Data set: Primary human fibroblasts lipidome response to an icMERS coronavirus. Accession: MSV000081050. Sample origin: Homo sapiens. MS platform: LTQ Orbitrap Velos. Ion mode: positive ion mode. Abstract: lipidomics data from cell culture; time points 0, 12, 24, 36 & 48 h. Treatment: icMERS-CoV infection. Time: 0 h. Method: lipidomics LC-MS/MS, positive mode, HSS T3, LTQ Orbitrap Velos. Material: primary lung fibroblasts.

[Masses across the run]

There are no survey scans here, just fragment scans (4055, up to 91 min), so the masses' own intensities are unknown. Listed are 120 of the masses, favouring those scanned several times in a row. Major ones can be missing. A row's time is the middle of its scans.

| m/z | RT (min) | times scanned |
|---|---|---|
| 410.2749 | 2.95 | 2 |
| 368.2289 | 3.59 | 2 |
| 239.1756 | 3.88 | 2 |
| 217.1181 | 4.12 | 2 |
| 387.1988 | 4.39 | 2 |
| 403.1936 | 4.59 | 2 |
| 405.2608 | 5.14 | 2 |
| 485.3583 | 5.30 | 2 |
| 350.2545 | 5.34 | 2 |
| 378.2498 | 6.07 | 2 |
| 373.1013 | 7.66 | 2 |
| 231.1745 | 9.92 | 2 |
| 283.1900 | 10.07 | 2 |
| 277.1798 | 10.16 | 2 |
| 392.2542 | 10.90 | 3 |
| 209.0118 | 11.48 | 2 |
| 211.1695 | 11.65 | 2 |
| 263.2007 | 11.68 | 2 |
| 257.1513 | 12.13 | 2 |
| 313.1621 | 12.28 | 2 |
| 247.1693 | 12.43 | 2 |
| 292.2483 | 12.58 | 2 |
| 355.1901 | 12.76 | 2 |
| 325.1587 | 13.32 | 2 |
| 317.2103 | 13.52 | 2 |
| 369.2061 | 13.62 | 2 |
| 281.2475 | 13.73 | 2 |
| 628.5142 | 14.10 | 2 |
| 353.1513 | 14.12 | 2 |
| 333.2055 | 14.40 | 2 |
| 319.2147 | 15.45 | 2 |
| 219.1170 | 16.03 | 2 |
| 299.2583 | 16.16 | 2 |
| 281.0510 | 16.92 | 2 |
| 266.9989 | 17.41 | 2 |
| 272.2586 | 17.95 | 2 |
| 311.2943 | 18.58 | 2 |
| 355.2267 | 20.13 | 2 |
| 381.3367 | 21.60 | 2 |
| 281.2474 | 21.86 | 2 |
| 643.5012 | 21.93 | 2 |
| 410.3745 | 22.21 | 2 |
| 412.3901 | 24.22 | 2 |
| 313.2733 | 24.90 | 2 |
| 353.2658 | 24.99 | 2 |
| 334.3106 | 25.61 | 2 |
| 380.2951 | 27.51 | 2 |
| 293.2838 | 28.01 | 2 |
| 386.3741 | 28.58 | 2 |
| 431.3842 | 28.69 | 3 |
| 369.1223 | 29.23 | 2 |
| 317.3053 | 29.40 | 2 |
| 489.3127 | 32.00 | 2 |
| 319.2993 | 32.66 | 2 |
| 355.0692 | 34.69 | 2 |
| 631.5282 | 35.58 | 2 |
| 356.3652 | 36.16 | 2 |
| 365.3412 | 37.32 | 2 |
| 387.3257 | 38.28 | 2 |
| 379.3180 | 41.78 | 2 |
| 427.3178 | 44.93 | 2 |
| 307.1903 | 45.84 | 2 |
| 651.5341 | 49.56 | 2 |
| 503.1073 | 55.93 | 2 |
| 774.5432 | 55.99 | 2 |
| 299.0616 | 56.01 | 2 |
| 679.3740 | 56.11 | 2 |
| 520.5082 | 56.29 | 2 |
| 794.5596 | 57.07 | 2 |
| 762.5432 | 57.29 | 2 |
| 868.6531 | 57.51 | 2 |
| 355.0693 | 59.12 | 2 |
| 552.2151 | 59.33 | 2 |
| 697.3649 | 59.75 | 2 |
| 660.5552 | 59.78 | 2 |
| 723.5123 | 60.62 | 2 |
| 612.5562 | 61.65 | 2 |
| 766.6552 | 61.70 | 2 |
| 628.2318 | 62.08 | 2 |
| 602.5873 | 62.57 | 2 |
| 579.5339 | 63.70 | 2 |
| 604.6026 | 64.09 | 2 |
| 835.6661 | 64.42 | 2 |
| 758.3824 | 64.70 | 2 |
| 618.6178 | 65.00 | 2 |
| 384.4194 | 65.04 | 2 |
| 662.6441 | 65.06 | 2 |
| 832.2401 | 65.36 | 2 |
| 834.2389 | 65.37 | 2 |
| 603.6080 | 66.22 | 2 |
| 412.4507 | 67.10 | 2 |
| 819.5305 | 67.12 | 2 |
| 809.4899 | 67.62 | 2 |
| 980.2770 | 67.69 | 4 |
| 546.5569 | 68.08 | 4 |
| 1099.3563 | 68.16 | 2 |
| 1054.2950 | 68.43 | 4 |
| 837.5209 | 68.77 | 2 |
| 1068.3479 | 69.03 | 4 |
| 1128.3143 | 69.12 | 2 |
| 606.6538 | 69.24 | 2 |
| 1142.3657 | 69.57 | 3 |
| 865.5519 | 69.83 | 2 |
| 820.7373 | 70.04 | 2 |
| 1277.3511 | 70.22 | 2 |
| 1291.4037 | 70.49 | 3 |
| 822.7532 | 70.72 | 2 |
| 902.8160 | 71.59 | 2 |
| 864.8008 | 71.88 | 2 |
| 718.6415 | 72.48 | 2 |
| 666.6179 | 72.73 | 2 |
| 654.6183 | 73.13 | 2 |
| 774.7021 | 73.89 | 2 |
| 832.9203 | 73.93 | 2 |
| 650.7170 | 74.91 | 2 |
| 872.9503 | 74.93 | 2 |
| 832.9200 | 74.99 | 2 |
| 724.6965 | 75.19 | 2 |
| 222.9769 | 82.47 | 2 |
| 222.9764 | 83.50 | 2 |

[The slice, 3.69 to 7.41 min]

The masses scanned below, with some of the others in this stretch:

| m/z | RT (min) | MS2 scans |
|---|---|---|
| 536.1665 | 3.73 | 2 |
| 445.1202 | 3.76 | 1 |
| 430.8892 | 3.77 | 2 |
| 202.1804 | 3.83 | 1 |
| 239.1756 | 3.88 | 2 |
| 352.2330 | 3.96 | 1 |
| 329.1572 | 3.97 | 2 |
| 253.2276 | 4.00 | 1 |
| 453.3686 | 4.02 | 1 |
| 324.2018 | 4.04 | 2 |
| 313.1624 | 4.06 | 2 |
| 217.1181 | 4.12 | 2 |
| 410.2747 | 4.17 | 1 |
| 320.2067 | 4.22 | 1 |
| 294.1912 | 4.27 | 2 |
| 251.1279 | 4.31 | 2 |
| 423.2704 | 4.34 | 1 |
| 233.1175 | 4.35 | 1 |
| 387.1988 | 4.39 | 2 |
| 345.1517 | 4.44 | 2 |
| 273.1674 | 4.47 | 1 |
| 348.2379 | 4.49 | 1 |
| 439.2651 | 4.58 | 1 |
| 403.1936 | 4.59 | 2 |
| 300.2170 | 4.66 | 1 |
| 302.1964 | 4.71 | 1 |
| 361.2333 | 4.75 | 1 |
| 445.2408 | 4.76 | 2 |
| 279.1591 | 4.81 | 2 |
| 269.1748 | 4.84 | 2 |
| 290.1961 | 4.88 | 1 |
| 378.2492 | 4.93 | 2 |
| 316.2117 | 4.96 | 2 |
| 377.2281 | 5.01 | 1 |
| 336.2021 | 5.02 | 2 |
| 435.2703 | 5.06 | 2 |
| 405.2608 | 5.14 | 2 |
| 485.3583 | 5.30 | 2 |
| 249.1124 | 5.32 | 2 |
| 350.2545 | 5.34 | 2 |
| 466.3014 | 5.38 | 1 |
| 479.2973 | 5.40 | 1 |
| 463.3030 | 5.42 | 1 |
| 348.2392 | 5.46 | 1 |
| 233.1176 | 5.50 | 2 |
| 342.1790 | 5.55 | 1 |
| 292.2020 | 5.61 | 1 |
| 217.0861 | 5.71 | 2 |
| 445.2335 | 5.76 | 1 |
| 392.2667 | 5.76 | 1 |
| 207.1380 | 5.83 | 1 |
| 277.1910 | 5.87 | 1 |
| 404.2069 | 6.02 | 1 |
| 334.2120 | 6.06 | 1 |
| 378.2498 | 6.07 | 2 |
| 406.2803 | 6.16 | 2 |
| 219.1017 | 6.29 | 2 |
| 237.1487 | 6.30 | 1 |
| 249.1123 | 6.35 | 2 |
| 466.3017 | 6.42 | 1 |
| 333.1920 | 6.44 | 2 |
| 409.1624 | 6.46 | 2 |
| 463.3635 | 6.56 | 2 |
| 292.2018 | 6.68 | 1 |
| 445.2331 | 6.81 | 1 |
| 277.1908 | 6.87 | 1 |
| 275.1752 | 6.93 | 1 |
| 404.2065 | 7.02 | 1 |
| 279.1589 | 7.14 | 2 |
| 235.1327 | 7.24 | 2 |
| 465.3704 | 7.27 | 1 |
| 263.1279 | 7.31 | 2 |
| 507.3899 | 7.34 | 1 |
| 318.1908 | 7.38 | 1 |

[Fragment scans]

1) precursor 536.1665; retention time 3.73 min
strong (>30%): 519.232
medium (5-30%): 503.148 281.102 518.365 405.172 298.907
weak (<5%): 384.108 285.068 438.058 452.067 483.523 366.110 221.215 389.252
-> Reads as siloxane background ion. A better scan would help confirm this.

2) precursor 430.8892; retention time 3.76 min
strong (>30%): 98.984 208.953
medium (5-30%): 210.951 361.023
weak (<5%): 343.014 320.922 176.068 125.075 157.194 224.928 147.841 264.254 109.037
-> Reads as inorganic or metal-containing ion.

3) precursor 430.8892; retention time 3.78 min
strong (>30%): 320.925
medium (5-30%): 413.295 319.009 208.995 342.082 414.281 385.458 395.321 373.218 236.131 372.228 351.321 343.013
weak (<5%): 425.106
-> Reads as inorganic or metal-containing ion. A better scan would help confirm this.

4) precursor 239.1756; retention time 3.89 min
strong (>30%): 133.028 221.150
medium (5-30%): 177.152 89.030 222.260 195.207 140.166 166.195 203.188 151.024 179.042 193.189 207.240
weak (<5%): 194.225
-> Best ion formula, uncertain: C13H23N2O2+. A better scan would help confirm this. Much of the strong signal is not assigned to this ion.

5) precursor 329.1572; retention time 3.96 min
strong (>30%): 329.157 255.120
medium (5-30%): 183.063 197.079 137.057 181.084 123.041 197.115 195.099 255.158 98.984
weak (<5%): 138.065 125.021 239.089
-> Ranked ion formulas (unconfirmed): C14H26NaO7+, score 0.16. Losses from the precursor: C2H2O3 to 255.158, C5H8O4 to 197.115.

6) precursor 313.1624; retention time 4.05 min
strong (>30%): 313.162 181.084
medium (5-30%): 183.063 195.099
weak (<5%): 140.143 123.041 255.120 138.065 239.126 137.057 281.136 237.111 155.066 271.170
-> C14H26NaO6+; most likely C14H26O6 as [M+Na]+. No structure assigned.
Annotated peaks: m/z 123.041 C5H8NaO2+; m/z 181.084 C8H14NaO3+; m/z 183.063 C7H12NaO4+; m/z 195.099 C9H16NaO3+; m/z 239.126 C11H20NaO4+; m/z 255.120 C11H20NaO5+; m/z 313.162 C14H26NaO6+ precursor

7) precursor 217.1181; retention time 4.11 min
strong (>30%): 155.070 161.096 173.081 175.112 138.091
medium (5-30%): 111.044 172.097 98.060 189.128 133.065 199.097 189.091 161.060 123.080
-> Losses from the precursor: CH3NO to 172.097. Small ions: 173.081 C8H13O4+, 172.097 C8H14NO3+, 155.070 C8H11O3+, 138.091 C8H12NO+, 123.080 C8H11O+, 111.044 C6H7O2+, 98.060 C5H8NO+.

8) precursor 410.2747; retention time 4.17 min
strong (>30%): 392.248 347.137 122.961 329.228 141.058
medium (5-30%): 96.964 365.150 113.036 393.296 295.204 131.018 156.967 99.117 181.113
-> Small ions: 99.117 C7H15+.

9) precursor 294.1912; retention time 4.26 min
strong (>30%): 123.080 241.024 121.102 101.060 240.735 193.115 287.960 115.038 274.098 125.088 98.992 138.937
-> Best ion formula, uncertain: C13H28NO6+. The call may need more than this one scan.

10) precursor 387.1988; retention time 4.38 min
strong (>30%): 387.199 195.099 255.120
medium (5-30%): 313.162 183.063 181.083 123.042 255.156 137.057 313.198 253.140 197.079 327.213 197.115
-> C17H32NaO8+; most likely C17H32O8 as [M+Na]+. No structure assigned.
Annotated peaks: m/z 123.042 C5H8NaO2+; m/z 137.057 C6H10NaO2+; m/z 181.083 C8H14NaO3+; m/z 183.063 C7H12NaO4+; m/z 195.099 C9H16NaO3+; m/z 197.079 C8H14NaO4+; m/z 197.115 C9H18NaO3+; m/z 253.140 C12H22NaO4+; m/z 255.120 C11H20NaO5+; m/z 255.156 C12H24NaO4+; m/z 313.162 C14H26NaO6+; m/z 313.198 C15H30NaO5+; m/z 387.199 C17H32NaO8+ precursor

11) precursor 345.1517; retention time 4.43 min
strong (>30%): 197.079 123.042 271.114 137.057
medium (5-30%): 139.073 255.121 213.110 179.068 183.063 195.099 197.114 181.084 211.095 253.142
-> C14H26NaO8+; most likely C14H26O8 as [M+Na]+. No structure assigned.
Annotated peaks: m/z 123.042 C5H8NaO2+; m/z 137.057 C6H10NaO2+; m/z 139.073 C6H12NaO2+; m/z 179.068 C8H12NaO3+; m/z 181.084 C8H14NaO3+; m/z 183.063 C7H12NaO4+; m/z 195.099 C9H16NaO3+; m/z 197.079 C8H14NaO4+; m/z 197.114 C9H18NaO3+; m/z 211.095 C9H16NaO4+; m/z 213.110 C9H18NaO4+; m/z 255.121 C11H20NaO5+; m/z 271.114 C11H20NaO6+

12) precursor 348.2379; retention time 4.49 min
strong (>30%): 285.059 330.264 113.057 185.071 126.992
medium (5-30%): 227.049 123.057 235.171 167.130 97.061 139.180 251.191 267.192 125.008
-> Best ion formula, uncertain: C17H34NO6+. A better scan would help confirm this. Much of the strong signal is not assigned to this ion.

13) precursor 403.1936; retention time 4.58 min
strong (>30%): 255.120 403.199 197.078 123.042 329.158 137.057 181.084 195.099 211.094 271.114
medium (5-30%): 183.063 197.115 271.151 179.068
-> Ranked ion formulas (unconfirmed): C17H32NaO9+, score 0.29. Losses from the precursor: C5H8O4 to 271.151.

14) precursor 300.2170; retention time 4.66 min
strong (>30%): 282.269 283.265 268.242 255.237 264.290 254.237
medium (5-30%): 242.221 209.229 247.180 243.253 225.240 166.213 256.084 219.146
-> Best ion formula, uncertain: C16H30NO4+. Much of the strong signal is not assigned to this ion.

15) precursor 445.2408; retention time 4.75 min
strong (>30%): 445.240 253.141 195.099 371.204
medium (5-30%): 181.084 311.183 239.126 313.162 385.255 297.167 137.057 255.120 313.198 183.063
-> Best ion formula, uncertain: C20H38NaO9+.
Annotated peaks: m/z 137.057 C6H10NaO2+; m/z 181.084 C8H14NaO3+; m/z 183.063 C7H12NaO4+; m/z 195.099 C9H16NaO3+; m/z 239.126 C11H20NaO4+; m/z 253.141 C12H22NaO4+; m/z 255.120 C11H20NaO5+; m/z 297.167 C14H26NaO5+; m/z 311.183 C15H28NaO5+; m/z 313.162 C14H26NaO6+; m/z 313.198 C15H30NaO5+; m/z 371.204 C17H32NaO7+; m/z 445.240 C20H38NaO9+ precursor

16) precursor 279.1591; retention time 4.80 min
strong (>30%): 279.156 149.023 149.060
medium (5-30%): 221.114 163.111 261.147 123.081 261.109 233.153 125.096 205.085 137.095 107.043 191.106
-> Tentatively Dibutyl phthalate, CCCCOC(=O)c1ccccc1C(=O)OCCCC or a related isomer (C16H22O4, [M+H]+). Class: Benzene and substituted derivatives.
Ranked candidates for C16H22O4 [M+H]+: Dibutyl phthalate, CCCCOC(=O)c1ccccc1C(=O)OCCCC: 31%; Butyl isobutyl phthalate, CCCCOC(=O)c1ccccc1C(=O)OCC(C)C: 8%; Diisobutyl phthalate, CC(C)COC(=O)c1ccccc1C(=O)OCC(C)C: 4%; something else: 57%
Annotated peaks: m/z 123.081 C8H11O+; m/z 125.096 C8H13O+; m/z 149.023 C8H5O3+; m/z 149.060 C9H9O2+; m/z 163.111 C11H15O+; m/z 191.106 C12H15O2+; m/z 205.085 C12H13O3+; m/z 233.153 C15H21O2+; m/z 279.156 C16H23O4+ precursor

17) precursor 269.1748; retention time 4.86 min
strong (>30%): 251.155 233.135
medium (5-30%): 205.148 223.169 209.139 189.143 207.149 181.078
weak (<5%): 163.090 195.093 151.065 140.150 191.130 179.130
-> Composition C15H25O4+; not identified further. A better scan would help confirm this. Much of the strong signal is not assigned to this ion.

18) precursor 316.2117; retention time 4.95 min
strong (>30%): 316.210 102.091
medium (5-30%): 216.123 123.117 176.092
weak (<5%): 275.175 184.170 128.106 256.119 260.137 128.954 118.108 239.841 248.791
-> Tentatively COC(=O)CCC(=O)OCCN1C(C)(C)CC(O)CC1(C)C (C16H29NO5, [M+H]+). Class: Fatty Acyls.
Ranked candidates for C16H29NO5 [M+H]+: COC(=O)CCC(=O)OCCN1C(C)(C)CC(O)CC1(C)C: 60%; C=C(CC(=O)OC)OOCCN1C(C)(C)CC(O)CC1(C)C: 7%; COC(=O)CCC(=O)OCCN1C(C)(C)CCC(O)C1(C)C: 5%; something else: 28%
Annotated peaks: m/z 102.091 C5H12NO+; m/z 123.117 C9H15+; m/z 176.092 C7H14NO4+; m/z 184.170 C11H22NO+; m/z 216.123 C10H18NO4+; m/z 316.210 C16H30NO5+ precursor

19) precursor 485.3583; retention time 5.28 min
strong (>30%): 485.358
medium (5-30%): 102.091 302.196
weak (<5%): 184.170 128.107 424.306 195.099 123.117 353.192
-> Likely CC1(C)CC(OC(=O)CCC(=O)OC2CC(C)(C)N(CCO)C(C)(C)C2)CC(C)(C)N1CCO (C26H48N2O6, [M+H]+). Class: Piperidines.
Ranked candidates for C26H48N2O6 [M+H]+: CC1(C)CC(OC(=O)CCC(=O)OC2CC(C)(C)N(CCO)C(C)(C)C2)CC(C)(C)N1CCO: 71%; CCON1C(C)(C)CC(OC(=O)CCC(=O)OC2CC(C)(C)N(OCC)C(C)(C)C2)CC1(C)C: 4%; something else: 25%
Annotated peaks: m/z 102.091 C5H12NO+; m/z 128.107 C7H14NO+; m/z 184.170 C11H22NO+; m/z 302.196 C15H28NO5+; m/z 424.306 C24H42NO5+; m/z 485.358 C26H49N2O6+ precursor

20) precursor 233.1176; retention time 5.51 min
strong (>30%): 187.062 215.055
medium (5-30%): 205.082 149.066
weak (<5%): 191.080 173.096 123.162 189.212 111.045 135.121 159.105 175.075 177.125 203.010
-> Composition C14H17O3+; not identified further. A better scan would help confirm this. Much of the strong signal is not assigned to this ion.

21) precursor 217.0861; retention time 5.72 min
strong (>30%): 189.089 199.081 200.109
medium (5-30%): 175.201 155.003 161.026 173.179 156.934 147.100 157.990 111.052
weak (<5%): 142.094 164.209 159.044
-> Composition C13H13O3+; not identified further. A better scan would help confirm this. Much of the strong signal is not assigned to this ion.

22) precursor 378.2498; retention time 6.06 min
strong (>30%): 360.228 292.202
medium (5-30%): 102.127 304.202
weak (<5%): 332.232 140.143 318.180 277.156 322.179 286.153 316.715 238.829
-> Best ion formula, uncertain: C19H32N5O3+. This ion alone may not settle the call.

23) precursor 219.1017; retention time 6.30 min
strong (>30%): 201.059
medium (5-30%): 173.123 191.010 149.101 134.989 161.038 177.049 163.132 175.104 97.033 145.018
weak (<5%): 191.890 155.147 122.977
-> Composition C13H15O3+; not identified further. A better scan would help confirm this. Much of the strong signal is not assigned to this ion.

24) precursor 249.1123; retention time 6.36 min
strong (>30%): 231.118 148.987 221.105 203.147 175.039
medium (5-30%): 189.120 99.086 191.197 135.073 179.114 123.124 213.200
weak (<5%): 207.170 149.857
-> Composition C14H17O4+; not identified further. A better scan would help confirm this. Much of the strong signal is not assigned to this ion.

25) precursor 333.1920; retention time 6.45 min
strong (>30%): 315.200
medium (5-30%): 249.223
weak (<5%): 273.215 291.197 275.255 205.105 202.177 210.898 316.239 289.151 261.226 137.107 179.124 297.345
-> Composition C17H25N4O3+; not identified further. A better scan would help confirm this. Much of the strong signal is not assigned to this ion.

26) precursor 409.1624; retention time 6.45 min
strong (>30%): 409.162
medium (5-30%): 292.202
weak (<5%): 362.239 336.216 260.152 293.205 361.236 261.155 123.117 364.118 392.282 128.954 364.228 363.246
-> Best ion formula, uncertain: C22H26NaO6+. This ion alone may not settle the call.

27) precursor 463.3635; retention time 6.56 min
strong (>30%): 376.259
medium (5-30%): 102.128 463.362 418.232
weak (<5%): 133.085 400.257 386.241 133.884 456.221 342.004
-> Ranked ion formulas (unconfirmed): C26H47N4O3+, score 0.18. Small ions: 102.128 C6H16N+.

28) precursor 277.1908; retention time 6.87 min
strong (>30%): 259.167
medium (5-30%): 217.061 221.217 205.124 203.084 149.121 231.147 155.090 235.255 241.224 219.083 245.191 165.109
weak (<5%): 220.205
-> Best ion formula, uncertain: C16H25N2O2+. This ion alone may not settle the call. Much of the strong signal is not assigned to this ion.

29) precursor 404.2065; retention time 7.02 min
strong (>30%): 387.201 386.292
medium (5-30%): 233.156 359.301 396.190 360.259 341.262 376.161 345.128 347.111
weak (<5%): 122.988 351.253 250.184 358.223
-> Best ion formula, uncertain: C22H30NO6+.

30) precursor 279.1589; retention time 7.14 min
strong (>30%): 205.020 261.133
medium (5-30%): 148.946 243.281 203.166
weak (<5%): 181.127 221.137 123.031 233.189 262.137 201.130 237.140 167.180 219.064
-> Composition C16H23O4+; not identified further. A better scan would help confirm this. Much of the strong signal is not assigned to this ion.

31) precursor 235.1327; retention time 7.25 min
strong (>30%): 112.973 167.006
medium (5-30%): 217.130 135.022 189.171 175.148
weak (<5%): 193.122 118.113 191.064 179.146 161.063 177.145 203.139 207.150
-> Composition C14H19O3+; not identified further. A better scan would help confirm this. Much of the strong signal is not assigned to this ion.

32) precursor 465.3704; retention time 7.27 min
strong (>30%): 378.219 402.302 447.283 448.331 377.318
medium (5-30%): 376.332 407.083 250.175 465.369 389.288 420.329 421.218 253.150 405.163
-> Best ion formula, uncertain: C30H50NaO2+. Much of the strong signal is not assigned to this ion.

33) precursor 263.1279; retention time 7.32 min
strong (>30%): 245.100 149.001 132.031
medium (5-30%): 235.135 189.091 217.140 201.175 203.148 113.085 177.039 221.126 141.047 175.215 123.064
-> Composition C15H19O4+; not identified further. A better scan would help confirm this. Much of the strong signal is not assigned to this ion.

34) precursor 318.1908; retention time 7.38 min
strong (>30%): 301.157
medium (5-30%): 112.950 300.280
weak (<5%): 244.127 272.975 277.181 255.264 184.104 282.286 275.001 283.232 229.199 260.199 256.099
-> Best ion formula, uncertain: C15H28NO6+. A better scan would help confirm this. Much of the strong signal is not assigned to this ion.

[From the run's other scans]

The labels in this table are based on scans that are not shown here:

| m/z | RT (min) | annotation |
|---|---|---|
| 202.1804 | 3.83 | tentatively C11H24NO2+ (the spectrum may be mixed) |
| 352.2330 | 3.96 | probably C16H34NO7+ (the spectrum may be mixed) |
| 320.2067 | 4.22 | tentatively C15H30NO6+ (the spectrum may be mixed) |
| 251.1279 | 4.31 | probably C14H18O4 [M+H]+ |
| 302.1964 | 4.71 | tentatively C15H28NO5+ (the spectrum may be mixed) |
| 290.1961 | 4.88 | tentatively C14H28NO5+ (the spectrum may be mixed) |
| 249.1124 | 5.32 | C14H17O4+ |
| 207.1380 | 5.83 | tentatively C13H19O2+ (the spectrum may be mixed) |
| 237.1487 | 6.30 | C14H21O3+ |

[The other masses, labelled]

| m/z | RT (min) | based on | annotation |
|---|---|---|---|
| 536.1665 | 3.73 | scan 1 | probably a siloxane background ion |
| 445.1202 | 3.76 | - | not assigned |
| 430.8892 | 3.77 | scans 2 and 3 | probably an inorganic or metal-containing ion |
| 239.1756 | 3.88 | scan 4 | tentatively C13H23N2O2+ (the spectrum may be mixed) |
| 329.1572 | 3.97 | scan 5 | not assigned |
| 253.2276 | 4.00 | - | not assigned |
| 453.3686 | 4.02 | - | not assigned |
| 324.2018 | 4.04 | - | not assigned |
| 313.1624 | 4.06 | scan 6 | probably C14H26O6 [M+Na]+ |
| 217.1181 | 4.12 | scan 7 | not assigned |
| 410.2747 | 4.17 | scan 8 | not assigned |
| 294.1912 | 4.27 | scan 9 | tentatively C13H28NO6+ |
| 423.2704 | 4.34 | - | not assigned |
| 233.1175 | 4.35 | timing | probably [M+H-H2O]+ of the molecule that gives 251.1279 (C14H18O4) |
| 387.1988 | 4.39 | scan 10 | probably C17H32O8 [M+Na]+ |
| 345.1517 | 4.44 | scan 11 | probably C14H26O8 [M+Na]+ |
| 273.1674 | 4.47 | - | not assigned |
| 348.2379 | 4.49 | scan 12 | tentatively C17H34NO6+ (the spectrum may be mixed) |
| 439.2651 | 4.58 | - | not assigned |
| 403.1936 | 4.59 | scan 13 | not assigned |
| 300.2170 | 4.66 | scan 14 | tentatively C16H30NO4+ (the spectrum may be mixed) |
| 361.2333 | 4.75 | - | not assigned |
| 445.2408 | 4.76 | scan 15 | tentatively C20H38NaO9+ |
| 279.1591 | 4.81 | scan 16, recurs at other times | tentatively Dibutyl phthalate or an isomer, C16H22O4 [M+H]+, usually a lab contaminant (perhaps background, or a peak's tail) |
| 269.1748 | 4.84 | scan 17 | probably C15H25O4+ (the spectrum may be mixed) |
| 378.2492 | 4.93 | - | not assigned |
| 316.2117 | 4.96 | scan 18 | tentatively COC(=O)CCC(=O)OCCN1C(C)(C)CC(O)CC1(C)C, C16H29NO5 [M+H]+, usually a lab contaminant |
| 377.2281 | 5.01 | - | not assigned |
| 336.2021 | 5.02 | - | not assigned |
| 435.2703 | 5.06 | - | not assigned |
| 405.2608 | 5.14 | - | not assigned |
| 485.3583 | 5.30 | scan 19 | likely CC1(C)CC(OC(=O)CCC(=O)OC2CC(C)(C)N(CCO)C(C)(C)C2)CC(C)(C)N1CCO, C26H48N2O6 [M+H]+, usually a lab contaminant |
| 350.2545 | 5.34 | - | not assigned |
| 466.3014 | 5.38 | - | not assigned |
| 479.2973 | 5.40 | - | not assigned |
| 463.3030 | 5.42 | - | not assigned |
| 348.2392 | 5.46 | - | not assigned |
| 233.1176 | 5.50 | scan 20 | probably C14H17O3+ (the spectrum may be mixed) |
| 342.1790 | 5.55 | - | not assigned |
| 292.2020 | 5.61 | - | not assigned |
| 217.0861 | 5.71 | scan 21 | probably C13H13O3+ (the spectrum may be mixed) |
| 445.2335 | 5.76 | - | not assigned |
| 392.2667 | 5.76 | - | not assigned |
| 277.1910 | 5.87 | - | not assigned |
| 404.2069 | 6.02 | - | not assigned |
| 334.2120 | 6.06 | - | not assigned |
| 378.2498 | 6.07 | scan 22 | tentatively C19H32N5O3+ |
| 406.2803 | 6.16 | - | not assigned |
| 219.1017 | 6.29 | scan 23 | probably C13H15O3+ (the spectrum may be mixed) |
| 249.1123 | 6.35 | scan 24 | probably C14H17O4+ (the spectrum may be mixed) |
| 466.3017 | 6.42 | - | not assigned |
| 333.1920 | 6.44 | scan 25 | probably C17H25N4O3+ (the spectrum may be mixed) |
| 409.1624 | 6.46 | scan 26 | tentatively C22H26NaO6+ |
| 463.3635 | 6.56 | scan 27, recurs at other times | not assigned (perhaps background, or a peak's tail) |
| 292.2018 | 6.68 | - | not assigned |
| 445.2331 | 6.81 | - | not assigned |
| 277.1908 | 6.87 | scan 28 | tentatively C16H25N2O2+ (the spectrum may be mixed) |
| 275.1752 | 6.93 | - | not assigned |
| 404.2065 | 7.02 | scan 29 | tentatively C22H30NO6+ |
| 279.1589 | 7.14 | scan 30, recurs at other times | probably C16H23O4+ (the spectrum may be mixed) (perhaps background, or a peak's tail) |
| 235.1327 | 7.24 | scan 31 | probably C14H19O3+ (the spectrum may be mixed) |
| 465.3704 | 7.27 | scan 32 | tentatively C30H50NaO2+ (the spectrum may be mixed) |
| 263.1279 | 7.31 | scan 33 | probably C15H19O4+ (the spectrum may be mixed) |
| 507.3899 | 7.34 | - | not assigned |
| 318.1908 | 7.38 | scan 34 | tentatively C15H28NO6+ (the spectrum may be mixed) |

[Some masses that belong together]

- At 4.31 min, 2 masses probably come from one molecule, C14H18O4: 251.1279 [M+H]+ and 233.1175 [M+H-H2O]+.